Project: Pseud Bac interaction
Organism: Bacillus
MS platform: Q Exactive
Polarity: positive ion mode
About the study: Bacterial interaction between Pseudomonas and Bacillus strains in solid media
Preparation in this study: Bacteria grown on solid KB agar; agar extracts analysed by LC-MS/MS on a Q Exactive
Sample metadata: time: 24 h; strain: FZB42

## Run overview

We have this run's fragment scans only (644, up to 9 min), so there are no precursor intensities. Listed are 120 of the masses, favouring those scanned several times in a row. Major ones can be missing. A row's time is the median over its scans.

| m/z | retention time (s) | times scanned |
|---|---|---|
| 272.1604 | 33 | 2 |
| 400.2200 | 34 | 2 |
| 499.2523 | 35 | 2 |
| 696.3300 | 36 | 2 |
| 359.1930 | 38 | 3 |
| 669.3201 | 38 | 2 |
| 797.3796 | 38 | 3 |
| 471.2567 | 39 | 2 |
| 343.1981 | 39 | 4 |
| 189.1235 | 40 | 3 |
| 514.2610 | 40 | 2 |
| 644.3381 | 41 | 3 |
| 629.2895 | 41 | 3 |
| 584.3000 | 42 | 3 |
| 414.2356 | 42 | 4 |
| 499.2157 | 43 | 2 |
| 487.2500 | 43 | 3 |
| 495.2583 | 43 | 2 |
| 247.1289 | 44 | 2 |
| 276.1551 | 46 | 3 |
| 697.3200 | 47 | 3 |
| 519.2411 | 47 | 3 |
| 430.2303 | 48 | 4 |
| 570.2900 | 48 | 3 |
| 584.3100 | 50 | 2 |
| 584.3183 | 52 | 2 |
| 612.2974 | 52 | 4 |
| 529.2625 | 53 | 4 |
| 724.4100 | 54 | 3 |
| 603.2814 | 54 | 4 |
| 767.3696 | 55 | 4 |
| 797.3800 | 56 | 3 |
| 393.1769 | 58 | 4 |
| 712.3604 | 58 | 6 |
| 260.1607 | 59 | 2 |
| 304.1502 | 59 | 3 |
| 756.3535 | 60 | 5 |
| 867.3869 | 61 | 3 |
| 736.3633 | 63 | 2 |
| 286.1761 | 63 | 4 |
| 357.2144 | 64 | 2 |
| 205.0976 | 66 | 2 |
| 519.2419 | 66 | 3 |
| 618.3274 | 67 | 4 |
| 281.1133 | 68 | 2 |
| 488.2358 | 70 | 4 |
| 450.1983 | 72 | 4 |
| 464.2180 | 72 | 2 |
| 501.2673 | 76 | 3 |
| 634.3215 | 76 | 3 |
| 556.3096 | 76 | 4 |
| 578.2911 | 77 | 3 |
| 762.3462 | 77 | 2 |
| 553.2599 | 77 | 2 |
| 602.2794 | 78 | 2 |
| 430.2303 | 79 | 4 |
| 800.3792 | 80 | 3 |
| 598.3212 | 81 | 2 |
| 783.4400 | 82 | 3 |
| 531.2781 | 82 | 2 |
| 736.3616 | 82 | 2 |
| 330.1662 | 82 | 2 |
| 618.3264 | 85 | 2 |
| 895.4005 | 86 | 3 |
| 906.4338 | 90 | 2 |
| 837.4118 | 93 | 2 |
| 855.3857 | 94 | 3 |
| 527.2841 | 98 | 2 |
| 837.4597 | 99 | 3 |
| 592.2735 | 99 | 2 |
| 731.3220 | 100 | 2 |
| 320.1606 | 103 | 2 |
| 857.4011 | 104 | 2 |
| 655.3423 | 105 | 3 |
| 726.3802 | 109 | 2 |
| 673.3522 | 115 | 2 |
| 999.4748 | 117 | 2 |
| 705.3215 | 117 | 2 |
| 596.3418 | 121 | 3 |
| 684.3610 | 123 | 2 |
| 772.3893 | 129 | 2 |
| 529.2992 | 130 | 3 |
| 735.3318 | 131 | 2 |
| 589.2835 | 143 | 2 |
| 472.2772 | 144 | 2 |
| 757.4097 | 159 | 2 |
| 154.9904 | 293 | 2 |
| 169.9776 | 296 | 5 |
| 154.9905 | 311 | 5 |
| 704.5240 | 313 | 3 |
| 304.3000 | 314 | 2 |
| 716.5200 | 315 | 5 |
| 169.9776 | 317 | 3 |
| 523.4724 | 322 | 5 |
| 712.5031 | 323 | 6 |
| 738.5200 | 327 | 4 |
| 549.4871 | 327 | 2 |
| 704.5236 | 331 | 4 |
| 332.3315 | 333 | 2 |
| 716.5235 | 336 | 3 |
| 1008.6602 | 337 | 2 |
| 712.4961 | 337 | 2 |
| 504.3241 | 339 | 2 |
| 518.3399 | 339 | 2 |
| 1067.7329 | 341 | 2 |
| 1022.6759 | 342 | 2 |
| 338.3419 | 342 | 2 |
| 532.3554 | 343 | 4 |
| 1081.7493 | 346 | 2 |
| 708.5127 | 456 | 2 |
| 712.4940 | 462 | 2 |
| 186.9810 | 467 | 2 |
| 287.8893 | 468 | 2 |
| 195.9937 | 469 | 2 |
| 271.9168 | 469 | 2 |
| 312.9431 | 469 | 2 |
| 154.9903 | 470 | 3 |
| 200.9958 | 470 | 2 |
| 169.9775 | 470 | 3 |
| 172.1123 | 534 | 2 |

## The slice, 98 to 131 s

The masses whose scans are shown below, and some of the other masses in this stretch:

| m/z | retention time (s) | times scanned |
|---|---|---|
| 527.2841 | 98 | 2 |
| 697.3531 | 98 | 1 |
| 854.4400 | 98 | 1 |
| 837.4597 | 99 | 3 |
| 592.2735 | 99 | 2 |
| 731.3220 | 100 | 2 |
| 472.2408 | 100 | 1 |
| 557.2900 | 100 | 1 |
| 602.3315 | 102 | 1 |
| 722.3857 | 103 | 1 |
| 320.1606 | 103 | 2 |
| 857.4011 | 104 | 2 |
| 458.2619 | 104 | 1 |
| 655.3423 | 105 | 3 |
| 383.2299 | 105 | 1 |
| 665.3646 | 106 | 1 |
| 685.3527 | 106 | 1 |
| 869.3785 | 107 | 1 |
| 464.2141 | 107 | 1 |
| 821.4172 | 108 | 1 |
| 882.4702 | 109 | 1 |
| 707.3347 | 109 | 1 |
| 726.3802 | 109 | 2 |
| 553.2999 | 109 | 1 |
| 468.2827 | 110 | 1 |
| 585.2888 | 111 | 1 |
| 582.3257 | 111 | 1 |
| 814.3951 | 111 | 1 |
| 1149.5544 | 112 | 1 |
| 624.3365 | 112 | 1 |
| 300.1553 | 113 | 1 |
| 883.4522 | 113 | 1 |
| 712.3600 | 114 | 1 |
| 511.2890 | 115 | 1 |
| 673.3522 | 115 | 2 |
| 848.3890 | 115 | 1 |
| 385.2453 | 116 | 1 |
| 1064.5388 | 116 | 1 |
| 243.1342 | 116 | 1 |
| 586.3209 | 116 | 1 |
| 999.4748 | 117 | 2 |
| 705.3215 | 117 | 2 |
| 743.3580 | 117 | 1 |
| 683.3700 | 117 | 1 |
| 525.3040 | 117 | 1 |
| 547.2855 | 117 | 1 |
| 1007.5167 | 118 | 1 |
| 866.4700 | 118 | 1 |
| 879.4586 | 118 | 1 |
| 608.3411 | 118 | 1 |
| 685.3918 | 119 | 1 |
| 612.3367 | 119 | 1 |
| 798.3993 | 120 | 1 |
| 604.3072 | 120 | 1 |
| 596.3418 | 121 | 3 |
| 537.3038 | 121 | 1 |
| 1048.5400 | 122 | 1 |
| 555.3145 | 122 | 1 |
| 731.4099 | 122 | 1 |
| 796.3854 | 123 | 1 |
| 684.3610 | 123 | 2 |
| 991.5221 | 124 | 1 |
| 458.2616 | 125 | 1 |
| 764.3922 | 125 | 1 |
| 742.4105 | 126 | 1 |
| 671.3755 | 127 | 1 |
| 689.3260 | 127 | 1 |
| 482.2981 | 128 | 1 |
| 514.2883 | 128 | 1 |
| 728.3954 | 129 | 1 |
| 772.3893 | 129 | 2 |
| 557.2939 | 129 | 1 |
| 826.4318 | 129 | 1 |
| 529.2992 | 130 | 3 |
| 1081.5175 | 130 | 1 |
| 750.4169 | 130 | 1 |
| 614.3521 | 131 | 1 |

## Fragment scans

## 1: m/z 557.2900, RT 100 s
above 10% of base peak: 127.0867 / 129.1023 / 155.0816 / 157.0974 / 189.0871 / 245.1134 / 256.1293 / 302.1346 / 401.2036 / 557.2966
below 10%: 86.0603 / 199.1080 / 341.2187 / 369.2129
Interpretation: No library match. Formula: undetermined. By mass alone: 157.0974 C7H13N2O2+, 129.1023 C6H13N2O+, 86.0603 C4H8NO+.

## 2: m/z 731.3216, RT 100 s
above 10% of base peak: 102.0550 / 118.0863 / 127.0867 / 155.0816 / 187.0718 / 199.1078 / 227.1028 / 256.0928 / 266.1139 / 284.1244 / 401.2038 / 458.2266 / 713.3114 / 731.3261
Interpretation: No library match. Candidate ion formulas, none certain: C33H51N2O16+, score 0.10. Mass differences fit H2O to 713.3114. By mass alone: 118.0863 C5H12NO2+, 102.0550 C4H8NO2+.

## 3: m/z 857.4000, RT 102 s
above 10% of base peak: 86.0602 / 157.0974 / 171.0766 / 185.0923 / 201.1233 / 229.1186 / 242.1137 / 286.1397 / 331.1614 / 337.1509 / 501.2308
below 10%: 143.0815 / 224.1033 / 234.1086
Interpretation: Likely formula C35H56N10O15 ([M+H]+, ion C35H57N10O15+). Confidence 0.77.
Annotated peaks: 286.1397 = C12H20N3O5+; 242.1137 = C10H16N3O4+; 234.1086 = C8H16N3O5+; 229.1186 = C10H17N2O4+; 224.1033 = C10H14N3O3+; 201.1233 = C9H17N2O3+; 185.0923 = C8H13N2O3+; 171.0766 = C7H11N2O3+; 157.0974 = C7H13N2O2+; 143.0815 = C6H11N2O2+; 86.0602 = C4H8NO+

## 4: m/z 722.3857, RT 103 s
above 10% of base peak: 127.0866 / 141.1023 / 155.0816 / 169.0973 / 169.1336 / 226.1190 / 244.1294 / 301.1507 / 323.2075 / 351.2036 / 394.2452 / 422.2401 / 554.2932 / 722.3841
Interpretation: Likely formula C32H51N9O10 ([M+H]+, ion C32H52N9O10+). Confidence 0.78.
Annotated peaks: 722.3841 = C32H52N9O10+ precursor; 554.2932 = C24H40N7O8+; 244.1294 = C10H18N3O4+; 226.1190 = C10H16N3O3+; 169.1336 = C9H17N2O+; 169.0973 = C8H13N2O2+; 141.1023 = C7H13N2O+

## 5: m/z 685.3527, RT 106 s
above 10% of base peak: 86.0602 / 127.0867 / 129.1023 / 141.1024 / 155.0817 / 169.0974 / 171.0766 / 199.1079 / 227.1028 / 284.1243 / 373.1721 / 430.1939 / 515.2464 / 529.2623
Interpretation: Best ion formula, uncertain: C29H49N8O11+. Confidence 0.67.
Annotated peaks: 515.2464 = C21H35N6O9+; 430.1939 = C17H28N5O8+; 227.1028 = C10H15N2O4+; 199.1079 = C9H15N2O3+; 171.0766 = C7H11N2O3+; 169.0974 = C8H13N2O2+; 141.1024 = C7H13N2O+; 129.1023 = C6H13N2O+; 86.0602 = C4H8NO+

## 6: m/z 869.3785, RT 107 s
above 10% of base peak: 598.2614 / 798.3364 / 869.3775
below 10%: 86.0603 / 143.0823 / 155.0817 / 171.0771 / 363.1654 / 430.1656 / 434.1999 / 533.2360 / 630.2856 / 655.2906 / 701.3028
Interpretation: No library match. Formula: undetermined. By mass alone: 86.0603 C4H8NO+.

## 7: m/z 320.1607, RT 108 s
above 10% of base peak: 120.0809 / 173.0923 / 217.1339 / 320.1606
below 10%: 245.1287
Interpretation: [M+H]+ of C16H21N3O4; probably Phe-Pro-Gly, NC(Cc1ccccc1)C(=O)N1CCCC1C(=O)NCC(=O)O or a near isomer. Confidence 0.81. Likely class: Carboxylic acids and derivatives.
Annotated peaks: 320.1606 = C16H22N3O4+ precursor; 245.1287 = C14H17N2O2+ loss of C2H5NO2; 217.1339 = C13H17N2O+; 173.0923 = C7H13N2O3+; 120.0809 = C8H10N+

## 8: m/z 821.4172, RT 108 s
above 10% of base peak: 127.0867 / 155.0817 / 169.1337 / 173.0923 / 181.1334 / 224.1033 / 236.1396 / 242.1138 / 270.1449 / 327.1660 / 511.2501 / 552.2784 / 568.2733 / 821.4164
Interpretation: Best ion formula, uncertain: C36H57N10O12+. Confidence 0.52.
Annotated peaks: 821.4164 = C36H57N10O12+ precursor; 270.1449 = C12H20N3O4+; 236.1396 = C12H18N3O2+; 224.1033 = C10H14N3O3+; 181.1334 = C10H17N2O+; 173.0923 = C7H13N2O3+; 169.1337 = C9H17N2O+

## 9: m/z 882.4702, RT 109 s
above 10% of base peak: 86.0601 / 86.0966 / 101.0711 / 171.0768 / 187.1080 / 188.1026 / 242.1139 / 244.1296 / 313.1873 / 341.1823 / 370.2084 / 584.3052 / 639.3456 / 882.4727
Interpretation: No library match. Formula: undetermined. By mass alone: 171.0768 C7H11N2O3+, 101.0711 C4H9N2O+, 86.0966 C5H12N+, 86.0601 C4H8NO+. Possible markers: 86.0966 (leucine or isoleucine immonium).

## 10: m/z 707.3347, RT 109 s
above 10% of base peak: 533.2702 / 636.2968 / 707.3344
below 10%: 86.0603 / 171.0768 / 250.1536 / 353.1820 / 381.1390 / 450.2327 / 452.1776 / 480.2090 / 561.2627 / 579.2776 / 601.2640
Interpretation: Best ion formula, uncertain: C29H48N8NaO11+. Confidence 0.82.
Annotated peaks: 707.3344 = C29H48N8NaO11+ precursor; 601.2640 = C28H37N6O9+; 250.1536 = C11H21N3NaO2+; 171.0768 = C7H11N2O3+; 86.0603 = C4H8NO+

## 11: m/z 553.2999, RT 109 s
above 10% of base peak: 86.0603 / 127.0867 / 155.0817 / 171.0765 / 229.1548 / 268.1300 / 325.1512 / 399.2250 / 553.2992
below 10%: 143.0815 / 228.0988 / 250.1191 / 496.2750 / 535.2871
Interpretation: Likely formula C25H40N6O8 ([M+H]+, ion C25H41N6O8+). A better scan would help confirm this. Confidence 0.84.
Chance of each structure for C25H40N6O8 [M+H]+: 7% CCC(C)C(NC(=O)C1CCCN1C(=O)CNC(=O)C1CC(O)CN1C(=O)C1CCCN1C(=O)CN)C(=O)O (in silico); 3% CC(C)CC(NC(=O)C1CCCN1C(=O)CNC(=O)C1CC(O)CN1C(=O)C1CCCN1C(=O)CN)C(=O)O (in silico); 90% not listed
Annotated peaks: 553.2992 = C25H41N6O8+ precursor; 535.2871 = C25H39N6O7+ loss of H2O; 496.2750 = C23H38N5O7+ loss of C2H3NO; 399.2250 = C18H31N4O6+; 325.1512 = C14H21N4O5+; 268.1300 = C12H18N3O4+; 250.1191 = C12H16N3O3+; 229.1548 = C11H21N2O3+; 228.0988 = C9H14N3O4+; 171.0765 = C7H11N2O3+; 143.0815 = C6H11N2O2+; 86.0603 = C4H8NO+

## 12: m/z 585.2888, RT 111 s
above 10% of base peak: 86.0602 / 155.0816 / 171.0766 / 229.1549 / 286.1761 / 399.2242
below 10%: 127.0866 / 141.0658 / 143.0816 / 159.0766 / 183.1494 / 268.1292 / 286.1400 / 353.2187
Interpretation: Likely formula C25H40N6O10 ([M+H]+, ion C25H41N6O10+). Confidence 0.76. Likely class: Carboxylic acids and derivatives.
Annotated peaks: 286.1761 = C13H24N3O4+; 268.1292 = C12H18N3O4+; 229.1549 = C11H21N2O3+; 171.0766 = C7H11N2O3+; 143.0816 = C6H11N2O2+; 86.0602 = C4H8NO+

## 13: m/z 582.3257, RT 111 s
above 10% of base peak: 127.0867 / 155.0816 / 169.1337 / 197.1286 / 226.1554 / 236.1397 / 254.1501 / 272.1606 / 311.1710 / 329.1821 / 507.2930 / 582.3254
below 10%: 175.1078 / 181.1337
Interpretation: Likely formula C26H43N7O8 ([M+H]+, ion C26H44N7O8+). A better scan would help confirm this. Confidence 0.88.
Chance of each structure for C26H43N7O8 [M+H]+: 15% CC(C)C(NC(=O)C1CCCN1C(=O)CN)C(=O)NCC(=O)N1CCCC1C(=O)NC(C(=O)NCC(=O)O)C(C)C (in silico); 85% not listed
Annotated peaks: 582.3254 = C26H44N7O8+ precursor; 507.2930 = C24H39N6O6+ loss of C2H5NO2; 329.1821 = C14H25N4O5+; 272.1606 = C12H22N3O4+; 254.1501 = C12H20N3O3+; 236.1397 = C12H18N3O2+; 226.1554 = C11H20N3O2+; 197.1286 = C10H17N2O2+; 181.1337 = C10H17N2O+; 175.1078 = C7H15N2O3+; 169.1337 = C9H17N2O+

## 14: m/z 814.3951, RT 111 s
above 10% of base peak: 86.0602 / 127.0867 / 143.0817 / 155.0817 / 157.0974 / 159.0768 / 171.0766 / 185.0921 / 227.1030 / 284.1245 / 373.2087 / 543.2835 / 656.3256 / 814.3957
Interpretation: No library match. Formula: undetermined. By mass alone: 171.0766 C7H11N2O3+, 159.0768 C6H11N2O3+, 157.0974 C7H13N2O2+, 143.0817 C6H11N2O2+, 86.0602 C4H8NO+.

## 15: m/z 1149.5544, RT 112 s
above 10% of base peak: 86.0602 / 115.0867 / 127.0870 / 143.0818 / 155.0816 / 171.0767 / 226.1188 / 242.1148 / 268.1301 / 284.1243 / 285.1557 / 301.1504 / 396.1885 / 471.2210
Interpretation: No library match. Formula: undetermined. By mass alone: 171.0767 C7H11N2O3+, 143.0818 C6H11N2O2+, 115.0867 C5H11N2O+, 86.0602 C4H8NO+.

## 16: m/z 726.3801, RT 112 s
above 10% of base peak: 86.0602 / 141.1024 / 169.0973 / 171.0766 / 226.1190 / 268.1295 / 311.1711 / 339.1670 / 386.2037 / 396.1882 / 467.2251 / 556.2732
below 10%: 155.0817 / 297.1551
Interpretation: Likely formula C31H51N9O11 ([M+H]+, ion C31H52N9O11+). A better scan would help confirm this. Confidence 0.77.
Annotated peaks: 226.1190 = C10H16N3O3+; 171.0766 = C7H11N2O3+; 169.0973 = C8H13N2O2+; 141.1024 = C7H13N2O+; 86.0602 = C4H8NO+

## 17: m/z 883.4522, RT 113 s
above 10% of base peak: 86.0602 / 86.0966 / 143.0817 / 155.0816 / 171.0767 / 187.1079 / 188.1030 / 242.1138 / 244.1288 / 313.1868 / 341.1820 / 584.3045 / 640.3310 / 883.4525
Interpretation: Best ion formula, uncertain: C38H63N10O14+. Confidence 0.52.
Annotated peaks: 883.4525 = C38H63N10O14+ precursor; 244.1288 = C10H18N3O4+; 188.1030 = C7H14N3O3+; 187.1079 = C8H15N2O3+; 171.0767 = C7H11N2O3+; 143.0817 = C6H11N2O2+; 86.0966 = C5H12N+; 86.0602 = C4H8NO+

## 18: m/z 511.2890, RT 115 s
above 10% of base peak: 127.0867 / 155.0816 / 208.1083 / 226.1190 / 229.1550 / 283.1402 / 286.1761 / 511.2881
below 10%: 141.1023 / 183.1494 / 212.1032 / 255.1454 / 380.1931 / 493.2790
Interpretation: Likely formula C23H38N6O7 ([M+H]+, ion C23H39N6O7+). Confidence 0.77.
Annotated peaks: 511.2881 = C23H39N6O7+ precursor; 493.2790 = C23H37N6O6+ loss of H2O; 380.1931 = C17H26N5O5+; 286.1761 = C13H24N3O4+; 283.1402 = C12H19N4O4+; 229.1550 = C11H21N2O3+; 226.1190 = C10H16N3O3+; 212.1032 = C9H14N3O3+; 208.1083 = C10H14N3O2+; 183.1494 = C10H19N2O+; 141.1023 = C7H13N2O+

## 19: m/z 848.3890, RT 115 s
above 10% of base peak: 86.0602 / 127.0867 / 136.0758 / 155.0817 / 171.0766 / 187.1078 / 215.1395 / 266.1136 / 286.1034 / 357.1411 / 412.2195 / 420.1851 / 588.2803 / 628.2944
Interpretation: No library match. Formula: undetermined. By mass alone: 171.0766 C7H11N2O3+, 136.0758 C8H10NO+, 86.0602 C4H8NO+. Possible markers: 136.0758 (tyrosine immonium).

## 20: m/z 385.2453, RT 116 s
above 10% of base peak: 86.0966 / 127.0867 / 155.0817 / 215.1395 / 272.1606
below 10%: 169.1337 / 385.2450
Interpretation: Likely formula C18H32N4O5 ([M+H]+, ion C18H33N4O5+). Confidence 1.00. Likely class: Polypeptides.
Chance of each structure for C18H32N4O5 [M+H]+: 11% CCC(C)C(N)C(=O)NCC(=O)N1CCCC1C(=O)NC(C(=O)O)C(C)C (in silico); 11% CC(C)CC(N)C(=O)NCC(=O)N1CCCC1C(=O)NC(C(=O)O)C(C)C (in silico); 78% not listed
Annotated peaks: 385.2450 = C18H33N4O5+ precursor; 272.1606 = C12H22N3O4+; 215.1395 = C10H19N2O3+; 169.1337 = C9H17N2O+; 86.0966 = C5H12N+

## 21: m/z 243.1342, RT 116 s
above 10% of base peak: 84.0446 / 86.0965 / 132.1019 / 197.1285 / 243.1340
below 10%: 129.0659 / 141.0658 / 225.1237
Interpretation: Likely formula C11H18N2O4 ([M+H]+, ion C11H19N2O4+). Confidence 0.83. Likely class: Carboxylic acids and derivatives.
Chance of each structure for C11H18N2O4 [M+H]+: 7% 3-(5-butan-2-yl-3,6-dioxopiperazin-2-yl)propanoic acid, CCC(C)C1NC(=O)C(CCC(=O)O)NC1=O; 6% PyroglutamylIsoleucine, CCC(C)C(NC(=O)C1CCC(=O)N1)C(=O)O; 5% Pyroglutamylleucine, CC(C)CC(NC(=O)C1CCC(=O)N1)C(=O)O; 82% not listed
Annotated peaks: 243.1340 = C11H19N2O4+ precursor; 197.1285 = C10H17N2O2+ loss of CH2O2; 141.0658 = C6H9N2O2+; 132.1019 = C6H14NO2+; 129.0659 = C5H9N2O2+; 86.0965 = C5H12N+; 84.0446 = C4H6NO+

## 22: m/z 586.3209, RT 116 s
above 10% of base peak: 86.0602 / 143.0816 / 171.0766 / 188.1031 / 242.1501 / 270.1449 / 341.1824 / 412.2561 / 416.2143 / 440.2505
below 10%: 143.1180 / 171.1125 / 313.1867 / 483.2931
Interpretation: Likely formula C25H43N7O9 ([M+H]+, ion C25H44N7O9+). Confidence 0.97.
Annotated peaks: 483.2931 = C22H39N6O6+; 440.2505 = C20H34N5O6+; 416.2143 = C17H30N5O7+; 270.1449 = C12H20N3O4+; 242.1501 = C11H20N3O3+; 188.1031 = C7H14N3O3+; 171.1125 = C8H15N2O2+; 171.0766 = C7H11N2O3+; 143.1180 = C7H15N2O+; 143.0816 = C6H11N2O2+; 86.0602 = C4H8NO+

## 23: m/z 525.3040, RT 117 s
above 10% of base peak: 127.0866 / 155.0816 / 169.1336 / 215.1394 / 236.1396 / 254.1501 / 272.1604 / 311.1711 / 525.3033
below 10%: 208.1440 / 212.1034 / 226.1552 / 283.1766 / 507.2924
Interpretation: Likely formula C24H40N6O7 ([M+H]+, ion C24H41N6O7+). Confidence 0.98. Likely class: Polypeptides.
Chance of each structure for C24H40N6O7 [M+H]+: 21% CC(C)C(NC(=O)C1CCCN1C(=O)CNC(=O)C(NC(=O)C1CCCN1C(=O)CN)C(C)C)C(=O)O (in silico); 79% not listed
Annotated peaks: 525.3033 = C24H41N6O7+ precursor; 507.2924 = C24H39N6O6+ loss of H2O; 311.1711 = C14H23N4O4+; 272.1604 = C12H22N3O4+; 254.1501 = C12H20N3O3+; 236.1396 = C12H18N3O2+; 226.1552 = C11H20N3O2+; 215.1394 = C10H19N2O3+; 212.1034 = C9H14N3O3+; 169.1336 = C9H17N2O+

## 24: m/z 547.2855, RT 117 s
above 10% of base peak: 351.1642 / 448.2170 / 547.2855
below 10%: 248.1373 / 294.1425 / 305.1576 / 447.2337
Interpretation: Comes out with scan 23, and the two masses fit one molecule, C24H40N6O7, as [M+H]+ there and [M+Na]+ here. The ion is then C24H40N6NaO7+.
Annotated peaks: 547.2855 = C24H40N6NaO7+ precursor; 448.2170 = C19H31N5NaO6+ loss of C5H9NO; 248.1373 = C11H19N3NaO2+

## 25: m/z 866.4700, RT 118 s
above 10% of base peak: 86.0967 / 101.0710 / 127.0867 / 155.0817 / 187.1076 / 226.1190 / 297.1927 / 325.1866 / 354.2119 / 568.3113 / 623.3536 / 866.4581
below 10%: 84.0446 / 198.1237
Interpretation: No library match. Formula: undetermined. By mass alone: 101.0710 C4H9N2O+, 86.0967 C5H12N+, 84.0446 C4H6NO+. Possible markers: 86.0967 (leucine or isoleucine immonium).

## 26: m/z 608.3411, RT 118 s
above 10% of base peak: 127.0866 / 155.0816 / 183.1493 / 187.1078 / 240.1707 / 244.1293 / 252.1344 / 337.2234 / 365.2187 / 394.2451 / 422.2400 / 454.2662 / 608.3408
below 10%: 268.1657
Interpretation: Likely formula C28H45N7O8 ([M+H]+, ion C28H46N7O8+). Confidence 1.00. Likely class: Polypeptides.
Annotated peaks: 608.3408 = C28H46N7O8+ precursor; 454.2662 = C21H36N5O6+; 422.2400 = C20H32N5O5+; 268.1657 = C13H22N3O3+; 252.1344 = C12H18N3O3+; 244.1293 = C10H18N3O4+; 240.1707 = C12H22N3O2+; 187.1078 = C8H15N2O3+; 183.1493 = C10H19N2O+

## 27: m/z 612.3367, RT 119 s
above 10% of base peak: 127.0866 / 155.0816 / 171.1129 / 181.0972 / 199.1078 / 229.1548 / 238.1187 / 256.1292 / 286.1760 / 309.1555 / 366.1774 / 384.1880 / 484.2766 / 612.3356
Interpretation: Likely formula C27H45N7O9 ([M+H]+, ion C27H46N7O9+). Confidence 0.95. Likely class: Polypeptides.
Annotated peaks: 612.3356 = C27H46N7O9+ precursor; 484.2766 = C22H38N5O7+; 384.1880 = C16H26N5O6+; 286.1760 = C13H24N3O4+; 256.1292 = C11H18N3O4+; 238.1187 = C11H16N3O3+; 229.1548 = C11H21N2O3+; 199.1078 = C9H15N2O3+; 181.0972 = C9H13N2O2+; 171.1129 = C8H15N2O2+

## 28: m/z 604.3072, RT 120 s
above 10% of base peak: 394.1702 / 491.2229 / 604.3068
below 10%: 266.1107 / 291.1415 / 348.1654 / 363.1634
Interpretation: Likely formula C26H43N7O8 ([M+Na]+, ion C26H43N7NaO8+). Confidence 0.97. Likely class: Polypeptides.

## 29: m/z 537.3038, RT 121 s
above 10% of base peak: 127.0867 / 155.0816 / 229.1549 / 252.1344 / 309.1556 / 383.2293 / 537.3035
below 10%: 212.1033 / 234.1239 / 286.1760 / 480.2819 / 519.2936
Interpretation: Likely formula C25H40N6O7 ([M+H]+, ion C25H41N6O7+). Confidence 1.00. Likely class: Polypeptides.
Chance of each structure for C25H40N6O7 [M+H]+: 9% CCC(C)C(NC(=O)C1CCCN1C(=O)CNC(=O)C1CCCN1C(=O)C1CCCN1C(=O)CN)C(=O)O (in silico); 3% CC(C)CC(NC(=O)C1CCCN1C(=O)CNC(=O)C1CCCN1C(=O)C1CCCN1C(=O)CN)C(=O)O (in silico); 88% not listed
Annotated peaks: 537.3035 = C25H41N6O7+ precursor; 519.2936 = C25H39N6O6+ loss of H2O; 480.2819 = C23H38N5O6+ loss of C2H3NO; 383.2293 = C18H31N4O5+; 309.1556 = C14H21N4O4+; 286.1760 = C13H24N3O4+; 252.1344 = C12H18N3O3+; 234.1239 = C12H16N3O2+; 229.1549 = C11H21N2O3+; 212.1033 = C9H14N3O3+

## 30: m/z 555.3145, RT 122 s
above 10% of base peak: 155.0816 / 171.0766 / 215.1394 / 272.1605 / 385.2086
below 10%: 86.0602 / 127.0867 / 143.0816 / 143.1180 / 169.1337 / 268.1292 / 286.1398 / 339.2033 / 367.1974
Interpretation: Likely formula C25H42N6O8 ([M+H]+, ion C25H43N6O8+). Confidence 0.98.
Annotated peaks: 385.2086 = C17H29N4O6+; 272.1605 = C12H22N3O4+; 268.1292 = C12H18N3O4+; 215.1394 = C10H19N2O3+; 171.0766 = C7H11N2O3+; 169.1337 = C9H17N2O+; 143.1180 = C7H15N2O+; 143.0816 = C6H11N2O2+; 86.0602 = C4H8NO+

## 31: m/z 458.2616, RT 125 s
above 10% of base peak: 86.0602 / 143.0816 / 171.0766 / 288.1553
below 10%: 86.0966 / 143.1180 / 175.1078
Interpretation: Likely formula C20H35N5O7 ([M+H]+, ion C20H36N5O7+). Confidence 1.00. Likely class: Carboxylic acids and derivatives.
Annotated peaks: 288.1553 = C12H22N3O5+; 175.1078 = C7H15N2O3+; 171.0766 = C7H11N2O3+; 143.1180 = C7H15N2O+; 143.0816 = C6H11N2O2+; 86.0966 = C5H12N+; 86.0602 = C4H8NO+

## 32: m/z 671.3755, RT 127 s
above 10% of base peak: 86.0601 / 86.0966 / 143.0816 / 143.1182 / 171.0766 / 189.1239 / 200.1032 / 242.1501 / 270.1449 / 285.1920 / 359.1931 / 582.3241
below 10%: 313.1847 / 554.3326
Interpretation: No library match. Formula: undetermined. By mass alone: 171.0766 C7H11N2O3+, 143.1182 C7H15N2O+, 143.0816 C6H11N2O2+, 86.0966 C5H12N+, 86.0601 C4H8NO+. Possible markers: 86.0966 (leucine or isoleucine immonium).

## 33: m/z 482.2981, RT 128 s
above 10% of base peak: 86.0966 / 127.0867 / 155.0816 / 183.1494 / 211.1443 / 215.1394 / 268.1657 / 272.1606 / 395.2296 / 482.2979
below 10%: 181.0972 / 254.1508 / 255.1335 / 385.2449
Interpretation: Likely formula C23H39N5O6 ([M+H]+, ion C23H40N5O6+). Confidence 0.99. Likely class: Polypeptides.
Chance of each structure for C23H39N5O6 [M+H]+: 9% CC(C)CC(NC(=O)C1CCCN1)C(=O)NCC(=O)N1CCCC1C(=O)NC(C(=O)O)C(C)C (in silico); 7% CCC(C)C(NC(=O)C1CCCN1)C(=O)NCC(=O)N1CCCC1C(=O)NC(C(=O)O)C(C)C (in silico); 84% not listed
Annotated peaks: 482.2979 = C23H40N5O6+ precursor; 395.2296 = C19H31N4O5+ loss of C4H9NO; 385.2449 = C18H33N4O5+ loss of C5H7NO; 272.1606 = C12H22N3O4+; 268.1657 = C13H22N3O3+; 255.1335 = C12H19N2O4+; 254.1508 = C12H20N3O3+; 215.1394 = C10H19N2O3+; 211.1443 = C11H19N2O2+; 183.1494 = C10H19N2O+; 181.0972 = C9H13N2O2+; 86.0966 = C5H12N+

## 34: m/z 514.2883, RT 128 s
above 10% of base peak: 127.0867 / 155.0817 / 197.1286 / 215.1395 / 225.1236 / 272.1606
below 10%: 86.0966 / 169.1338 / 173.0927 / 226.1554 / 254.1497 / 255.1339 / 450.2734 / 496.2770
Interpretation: Likely formula C23H39N5O8 ([M+H]+, ion C23H40N5O8+). Confidence 0.94. Likely class: Polypeptides.
Chance of each structure for C23H39N5O8 [M+H]+: 11% CC(C)CC(NC(=O)C(N)CCC(=O)O)C(=O)NCC(=O)N1CCCC1C(=O)NC(C(=O)O)C(C)C (in silico); 3% CCC(C)C(NC(=O)C(N)CCC(=O)O)C(=O)NCC(=O)N1CCCC1C(=O)NC(C(=O)O)C(C)C (in silico); 86% not listed
Annotated peaks: 450.2734 = C22H36N5O5+ loss of CH2O2 + H2O; 272.1606 = C12H22N3O4+; 255.1339 = C12H19N2O4+; 254.1497 = C12H20N3O3+; 226.1554 = C11H20N3O2+; 225.1236 = C11H17N2O3+; 215.1395 = C10H19N2O3+; 197.1286 = C10H17N2O2+; 173.0927 = C7H13N2O3+; 169.1338 = C9H17N2O+; 86.0966 = C5H12N+

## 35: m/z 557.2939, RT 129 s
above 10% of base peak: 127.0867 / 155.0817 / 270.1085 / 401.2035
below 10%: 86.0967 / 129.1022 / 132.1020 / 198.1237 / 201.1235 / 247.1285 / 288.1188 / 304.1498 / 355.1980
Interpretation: Likely formula C24H40N6O9 ([M+H]+, ion C24H41N6O9+). Confidence 0.98. Likely class: Carboxylic acids and derivatives.
Annotated peaks: 401.2035 = C17H29N4O7+; 288.1188 = C11H18N3O6+; 270.1085 = C11H16N3O5+; 247.1285 = C10H19N2O5+; 198.1237 = C9H16N3O2+; 132.1020 = C6H14NO2+; 129.1022 = C6H13N2O+; 86.0967 = C5H12N+

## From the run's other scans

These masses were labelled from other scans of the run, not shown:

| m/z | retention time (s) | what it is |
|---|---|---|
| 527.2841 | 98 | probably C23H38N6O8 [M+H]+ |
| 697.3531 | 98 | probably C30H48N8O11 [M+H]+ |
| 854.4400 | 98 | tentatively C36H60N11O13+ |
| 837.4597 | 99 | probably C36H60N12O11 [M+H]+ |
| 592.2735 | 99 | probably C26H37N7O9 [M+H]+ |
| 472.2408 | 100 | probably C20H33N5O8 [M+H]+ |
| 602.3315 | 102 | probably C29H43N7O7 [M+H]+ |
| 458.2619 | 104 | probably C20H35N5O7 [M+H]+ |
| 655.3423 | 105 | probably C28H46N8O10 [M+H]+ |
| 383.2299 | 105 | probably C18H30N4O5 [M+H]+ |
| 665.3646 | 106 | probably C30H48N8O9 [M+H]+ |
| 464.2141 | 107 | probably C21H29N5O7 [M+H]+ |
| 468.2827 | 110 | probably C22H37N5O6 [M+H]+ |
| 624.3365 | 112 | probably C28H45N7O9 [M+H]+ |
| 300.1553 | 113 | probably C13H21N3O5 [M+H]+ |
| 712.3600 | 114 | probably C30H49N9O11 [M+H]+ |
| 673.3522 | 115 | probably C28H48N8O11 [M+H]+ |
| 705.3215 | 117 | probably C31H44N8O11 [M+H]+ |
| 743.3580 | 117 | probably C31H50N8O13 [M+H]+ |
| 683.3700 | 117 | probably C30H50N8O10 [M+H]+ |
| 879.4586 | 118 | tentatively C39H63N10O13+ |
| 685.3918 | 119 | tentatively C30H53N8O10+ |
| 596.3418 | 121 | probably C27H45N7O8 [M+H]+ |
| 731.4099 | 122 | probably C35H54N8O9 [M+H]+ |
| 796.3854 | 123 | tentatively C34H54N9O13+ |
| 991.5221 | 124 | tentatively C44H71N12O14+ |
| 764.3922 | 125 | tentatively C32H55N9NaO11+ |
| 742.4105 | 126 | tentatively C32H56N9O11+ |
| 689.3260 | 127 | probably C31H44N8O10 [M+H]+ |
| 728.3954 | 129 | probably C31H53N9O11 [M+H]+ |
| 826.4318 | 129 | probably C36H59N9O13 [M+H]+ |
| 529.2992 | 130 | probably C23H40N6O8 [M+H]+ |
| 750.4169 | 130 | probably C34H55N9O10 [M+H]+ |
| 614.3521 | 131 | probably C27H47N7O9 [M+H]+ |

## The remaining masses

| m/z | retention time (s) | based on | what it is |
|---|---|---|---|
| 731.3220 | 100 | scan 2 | unknown |
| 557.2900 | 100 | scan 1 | unknown |
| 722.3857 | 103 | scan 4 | probably C32H51N9O10 [M+H]+ |
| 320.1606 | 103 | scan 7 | likely Phe-Pro-Gly or an isomer, C16H21N3O4 [M+H]+ |
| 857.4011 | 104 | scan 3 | probably C35H56N10O15 [M+H]+ |
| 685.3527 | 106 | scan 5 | tentatively C29H49N8O11+ |
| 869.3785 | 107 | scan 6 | unknown |
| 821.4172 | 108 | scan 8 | tentatively C36H57N10O12+ |
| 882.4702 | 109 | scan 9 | unknown |
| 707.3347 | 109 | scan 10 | tentatively C29H48N8NaO11+ |
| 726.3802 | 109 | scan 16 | probably C31H51N9O11 [M+H]+ |
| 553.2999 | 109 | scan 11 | probably C25H40N6O8 [M+H]+ |
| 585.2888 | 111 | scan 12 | probably C25H40N6O10 [M+H]+ |
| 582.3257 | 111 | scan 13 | probably C26H43N7O8 [M+H]+ |
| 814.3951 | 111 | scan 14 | unknown |
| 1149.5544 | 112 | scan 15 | unknown |
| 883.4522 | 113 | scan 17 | tentatively C38H63N10O14+ |
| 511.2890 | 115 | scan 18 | probably C23H38N6O7 [M+H]+ |
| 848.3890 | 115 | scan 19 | unknown |
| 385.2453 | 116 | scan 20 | probably C18H32N4O5 [M+H]+ |
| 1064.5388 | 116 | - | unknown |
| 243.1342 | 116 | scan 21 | probably C11H18N2O4 [M+H]+ |
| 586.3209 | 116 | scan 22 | probably C25H43N7O9 [M+H]+ |
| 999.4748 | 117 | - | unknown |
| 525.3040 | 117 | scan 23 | probably C24H40N6O7 [M+H]+ |
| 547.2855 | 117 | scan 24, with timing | probably [M+Na]+ of the molecule that gives 525.3040 (C24H40N6O7) |
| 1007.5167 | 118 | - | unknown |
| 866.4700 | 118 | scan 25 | unknown |
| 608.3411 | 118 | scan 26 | probably C28H45N7O8 [M+H]+ |
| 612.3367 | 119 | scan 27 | probably C27H45N7O9 [M+H]+ |
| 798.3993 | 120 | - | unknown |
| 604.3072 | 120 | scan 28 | probably C26H43N7O8 [M+Na]+ |
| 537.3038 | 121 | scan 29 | probably C25H40N6O7 [M+H]+ |
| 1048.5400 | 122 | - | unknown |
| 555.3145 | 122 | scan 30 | probably C25H42N6O8 [M+H]+ |
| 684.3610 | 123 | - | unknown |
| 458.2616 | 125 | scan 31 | probably C20H35N5O7 [M+H]+ |
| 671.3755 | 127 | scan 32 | unknown |
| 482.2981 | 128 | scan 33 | probably C23H39N5O6 [M+H]+ |
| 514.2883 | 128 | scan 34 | probably C23H39N5O8 [M+H]+ |
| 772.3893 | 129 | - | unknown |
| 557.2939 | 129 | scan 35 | probably C24H40N6O9 [M+H]+ |
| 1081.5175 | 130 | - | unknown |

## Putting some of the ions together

- At 117 s, 2 masses probably come from one molecule, C24H40N6O7: 525.3040 [M+H]+ and 547.2855 [M+Na]+.